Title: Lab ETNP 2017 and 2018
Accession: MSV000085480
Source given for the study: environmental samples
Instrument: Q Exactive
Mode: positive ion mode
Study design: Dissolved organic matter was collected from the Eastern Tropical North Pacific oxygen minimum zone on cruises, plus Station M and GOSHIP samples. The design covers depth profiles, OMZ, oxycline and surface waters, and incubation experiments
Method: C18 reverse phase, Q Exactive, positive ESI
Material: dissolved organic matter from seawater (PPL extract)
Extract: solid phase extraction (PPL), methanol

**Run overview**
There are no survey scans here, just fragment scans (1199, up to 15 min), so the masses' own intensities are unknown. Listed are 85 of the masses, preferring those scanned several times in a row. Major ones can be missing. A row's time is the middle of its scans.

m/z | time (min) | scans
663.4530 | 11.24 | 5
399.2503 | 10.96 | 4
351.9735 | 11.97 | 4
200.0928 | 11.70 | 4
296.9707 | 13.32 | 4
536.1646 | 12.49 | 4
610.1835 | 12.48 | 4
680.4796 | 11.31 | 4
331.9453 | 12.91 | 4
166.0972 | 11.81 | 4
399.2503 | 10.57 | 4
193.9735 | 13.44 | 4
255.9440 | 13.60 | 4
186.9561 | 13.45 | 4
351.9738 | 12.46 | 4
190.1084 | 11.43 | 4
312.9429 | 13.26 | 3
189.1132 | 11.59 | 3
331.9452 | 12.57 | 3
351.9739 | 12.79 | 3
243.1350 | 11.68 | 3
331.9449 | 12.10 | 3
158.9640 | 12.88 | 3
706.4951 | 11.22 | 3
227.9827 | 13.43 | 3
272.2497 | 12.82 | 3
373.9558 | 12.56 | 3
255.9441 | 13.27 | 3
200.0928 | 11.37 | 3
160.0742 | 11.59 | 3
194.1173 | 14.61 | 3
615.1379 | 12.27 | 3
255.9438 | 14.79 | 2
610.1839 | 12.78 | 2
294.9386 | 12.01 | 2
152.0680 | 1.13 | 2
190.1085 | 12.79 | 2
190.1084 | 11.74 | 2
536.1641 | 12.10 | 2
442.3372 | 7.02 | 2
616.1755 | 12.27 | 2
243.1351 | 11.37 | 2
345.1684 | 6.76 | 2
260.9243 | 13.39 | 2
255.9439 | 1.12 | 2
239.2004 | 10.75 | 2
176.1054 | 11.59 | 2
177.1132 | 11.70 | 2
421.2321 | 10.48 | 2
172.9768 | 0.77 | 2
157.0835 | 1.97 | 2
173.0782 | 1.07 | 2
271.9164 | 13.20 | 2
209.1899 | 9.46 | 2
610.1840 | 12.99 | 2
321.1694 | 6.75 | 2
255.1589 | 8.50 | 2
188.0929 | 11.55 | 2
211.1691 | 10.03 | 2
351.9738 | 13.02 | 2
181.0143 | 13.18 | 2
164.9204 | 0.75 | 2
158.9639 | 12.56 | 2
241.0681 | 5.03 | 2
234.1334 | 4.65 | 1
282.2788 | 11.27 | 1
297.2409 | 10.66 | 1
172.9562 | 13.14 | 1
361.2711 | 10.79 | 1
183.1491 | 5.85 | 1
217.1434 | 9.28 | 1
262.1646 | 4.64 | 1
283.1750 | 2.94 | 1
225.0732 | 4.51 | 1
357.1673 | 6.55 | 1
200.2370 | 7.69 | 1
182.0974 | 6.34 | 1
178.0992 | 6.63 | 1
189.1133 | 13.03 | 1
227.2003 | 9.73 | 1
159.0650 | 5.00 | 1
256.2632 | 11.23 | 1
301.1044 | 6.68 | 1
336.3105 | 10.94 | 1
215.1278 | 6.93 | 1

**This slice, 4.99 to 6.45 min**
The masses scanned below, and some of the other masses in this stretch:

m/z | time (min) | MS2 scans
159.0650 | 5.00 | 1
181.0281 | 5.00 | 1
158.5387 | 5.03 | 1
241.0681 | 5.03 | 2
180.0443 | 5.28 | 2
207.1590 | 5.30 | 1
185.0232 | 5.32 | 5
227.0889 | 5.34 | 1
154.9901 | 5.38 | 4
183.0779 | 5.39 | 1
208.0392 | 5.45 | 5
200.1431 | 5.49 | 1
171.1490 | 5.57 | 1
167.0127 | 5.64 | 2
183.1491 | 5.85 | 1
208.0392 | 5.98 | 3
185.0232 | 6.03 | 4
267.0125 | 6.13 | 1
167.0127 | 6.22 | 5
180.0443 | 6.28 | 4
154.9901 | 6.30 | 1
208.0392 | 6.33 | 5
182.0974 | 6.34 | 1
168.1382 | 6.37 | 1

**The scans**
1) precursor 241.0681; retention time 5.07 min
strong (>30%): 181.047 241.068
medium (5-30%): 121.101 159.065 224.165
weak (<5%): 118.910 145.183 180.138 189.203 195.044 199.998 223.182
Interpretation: [M+Na]+ of C9H14O6, probably triacetin, CC(=O)OCC(COC(C)=O)OC(C)=O. Class: Glycerolipids.
Peak formulas, by exact mass: m/z 159.065 C7H11O4+ (loss of C2H3NaO2); m/z 181.047 C7H10NaO4+ (loss of C2H4O2); m/z 241.068 C9H14NaO6+ precursor
Chance of each structure for C9H14O6 [M+Na]+: triacetin, CC(=O)OCC(COC(C)=O)OC(C)=O (88%); none of these (12%)

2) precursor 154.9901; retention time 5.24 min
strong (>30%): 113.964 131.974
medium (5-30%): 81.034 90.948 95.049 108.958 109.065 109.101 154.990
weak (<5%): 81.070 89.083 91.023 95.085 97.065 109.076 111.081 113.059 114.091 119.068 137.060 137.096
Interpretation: Probably not a sample metabolite as such: iron adduct ion, FeC4H7N2O+.

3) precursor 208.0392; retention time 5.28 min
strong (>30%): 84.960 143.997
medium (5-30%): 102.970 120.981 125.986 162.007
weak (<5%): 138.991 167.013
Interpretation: Probably not a sample metabolite as such: calcium adduct ion, CaC7H10N3O2+.

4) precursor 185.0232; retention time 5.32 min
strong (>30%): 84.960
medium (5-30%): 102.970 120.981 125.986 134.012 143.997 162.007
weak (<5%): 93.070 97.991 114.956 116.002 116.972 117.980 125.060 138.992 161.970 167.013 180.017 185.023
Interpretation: Probably not a sample metabolite as such: calcium adduct ion, CaC5H9N2O3+.

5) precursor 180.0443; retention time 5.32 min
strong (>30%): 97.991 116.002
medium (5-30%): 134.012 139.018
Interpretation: Probably not a sample metabolite as such: calcium adduct ion, CaC6H10N3O+.

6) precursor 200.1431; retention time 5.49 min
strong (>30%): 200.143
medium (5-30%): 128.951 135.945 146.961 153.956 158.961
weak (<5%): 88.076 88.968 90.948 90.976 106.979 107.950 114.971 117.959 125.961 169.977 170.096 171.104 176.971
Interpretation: Likely inorganic or metal-containing ion.

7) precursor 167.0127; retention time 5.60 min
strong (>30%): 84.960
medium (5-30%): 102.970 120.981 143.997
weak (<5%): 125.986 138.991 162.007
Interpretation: Likely inorganic or metal-containing ion.

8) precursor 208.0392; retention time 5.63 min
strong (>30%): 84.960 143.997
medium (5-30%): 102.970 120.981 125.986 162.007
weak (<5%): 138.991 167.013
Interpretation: Probably not a sample metabolite as such: calcium adduct ion, CaC7H10N3O2+.

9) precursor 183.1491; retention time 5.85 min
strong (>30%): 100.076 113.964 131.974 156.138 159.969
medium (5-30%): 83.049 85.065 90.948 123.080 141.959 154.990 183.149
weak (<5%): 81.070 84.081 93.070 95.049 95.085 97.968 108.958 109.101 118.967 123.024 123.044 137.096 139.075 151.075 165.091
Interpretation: Likely formula C10H18N2O ([M+H]+, ion C10H19N2O+). Much of the strong signal is not assigned to this ion.

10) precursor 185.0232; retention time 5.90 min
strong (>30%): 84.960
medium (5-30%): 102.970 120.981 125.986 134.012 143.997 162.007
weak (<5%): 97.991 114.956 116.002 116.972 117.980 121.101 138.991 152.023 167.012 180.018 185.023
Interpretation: Probably not a sample metabolite as such: calcium adduct ion, CaC5H9N2O3+.

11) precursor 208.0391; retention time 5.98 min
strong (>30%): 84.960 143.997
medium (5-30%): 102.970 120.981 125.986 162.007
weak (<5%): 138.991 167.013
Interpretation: Probably not a sample metabolite as such: calcium adduct ion, CaC7H10N3O2+.

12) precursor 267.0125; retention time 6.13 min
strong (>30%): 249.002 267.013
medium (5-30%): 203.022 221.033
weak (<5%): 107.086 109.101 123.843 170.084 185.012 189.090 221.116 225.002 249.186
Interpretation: Likely formula C11H11BrN2O ([M+H]+, ion C11H12BrN2O+).
Peak formulas, by exact mass: m/z 225.002 C9H10BrN2+ (loss of C2H2O); m/z 249.002 C11H10BrN2+ (loss of H2O); m/z 267.013 C11H12BrN2O+ precursor
Chance of each structure for C11H11BrN2O [M+H]+: 7-bromo-1,2,3,9-tetrahydropyrrolo[2,1-b]quinazolin-9-ol, OC1c2cc(Br)ccc2N=C2CCCN21 (9%); [1-(2-bromoprop-2-enyl)benzimidazol-2-yl]methanol, C=C(Br)Cn1c(CO)nc2ccccc21 (7%); none of these (84%)

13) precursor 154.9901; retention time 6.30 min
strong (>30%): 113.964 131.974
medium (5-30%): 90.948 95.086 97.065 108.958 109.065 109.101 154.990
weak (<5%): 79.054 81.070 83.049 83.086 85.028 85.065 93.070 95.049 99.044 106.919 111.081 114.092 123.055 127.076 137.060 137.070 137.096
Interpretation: Probably not a sample metabolite as such: iron adduct ion, FeC4H7N2O+.

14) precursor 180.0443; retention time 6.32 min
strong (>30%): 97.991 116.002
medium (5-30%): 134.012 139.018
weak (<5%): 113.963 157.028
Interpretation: Probably not a sample metabolite as such: calcium adduct ion, CaC6H10N3O+.

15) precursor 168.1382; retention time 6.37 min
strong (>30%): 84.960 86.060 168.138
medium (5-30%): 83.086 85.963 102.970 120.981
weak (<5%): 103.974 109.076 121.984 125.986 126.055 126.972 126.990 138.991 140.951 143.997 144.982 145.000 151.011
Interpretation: Likely formula C10H17NO ([M+H]+, ion C10H18NO+).

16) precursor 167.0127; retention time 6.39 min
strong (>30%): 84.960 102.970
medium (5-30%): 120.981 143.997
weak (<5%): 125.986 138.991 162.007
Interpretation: Likely inorganic or metal-containing ion.

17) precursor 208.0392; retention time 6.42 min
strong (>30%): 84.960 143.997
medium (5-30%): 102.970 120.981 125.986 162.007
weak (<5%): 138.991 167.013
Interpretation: Probably not a sample metabolite as such: calcium adduct ion, CaC7H10N3O2+.

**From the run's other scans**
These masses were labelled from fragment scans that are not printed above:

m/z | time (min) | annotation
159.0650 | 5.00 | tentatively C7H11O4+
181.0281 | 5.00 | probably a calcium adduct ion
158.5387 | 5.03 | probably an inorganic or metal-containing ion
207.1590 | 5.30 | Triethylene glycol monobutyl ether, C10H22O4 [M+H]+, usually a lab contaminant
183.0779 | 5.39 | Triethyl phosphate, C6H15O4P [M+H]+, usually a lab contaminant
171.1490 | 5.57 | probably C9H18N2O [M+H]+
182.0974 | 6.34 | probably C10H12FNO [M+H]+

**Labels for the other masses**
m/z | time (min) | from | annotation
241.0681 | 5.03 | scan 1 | likely triacetin, C9H14O6 [M+Na]+
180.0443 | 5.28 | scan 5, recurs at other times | probably a calcium adduct ion (perhaps background, or a peak's tail)
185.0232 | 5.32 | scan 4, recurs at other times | probably a calcium adduct ion (perhaps background, or a peak's tail)
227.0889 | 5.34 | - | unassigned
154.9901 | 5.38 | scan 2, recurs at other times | probably an iron adduct ion (perhaps background, or a peak's tail)
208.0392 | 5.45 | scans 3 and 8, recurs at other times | probably a calcium adduct ion (perhaps background, or a peak's tail)
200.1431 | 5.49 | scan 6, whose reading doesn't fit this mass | unassigned
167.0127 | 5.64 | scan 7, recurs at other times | probably an inorganic or metal-containing ion (perhaps background, or a peak's tail)
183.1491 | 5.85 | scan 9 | probably C10H18N2O [M+H]+ (the spectrum may be mixed)
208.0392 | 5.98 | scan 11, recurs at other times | probably a calcium adduct ion (perhaps background, or a peak's tail)
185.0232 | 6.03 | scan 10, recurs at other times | probably a calcium adduct ion (perhaps background, or a peak's tail)
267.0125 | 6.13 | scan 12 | probably C11H11BrN2O [M+H]+
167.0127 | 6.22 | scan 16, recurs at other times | probably an inorganic or metal-containing ion (perhaps background, or a peak's tail)
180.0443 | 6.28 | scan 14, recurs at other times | probably a calcium adduct ion (perhaps background, or a peak's tail)
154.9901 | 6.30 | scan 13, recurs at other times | probably an iron adduct ion (perhaps background, or a peak's tail)
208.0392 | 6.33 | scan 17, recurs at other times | probably a calcium adduct ion (perhaps background, or a peak's tail)
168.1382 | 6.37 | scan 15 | probably C10H17NO [M+H]+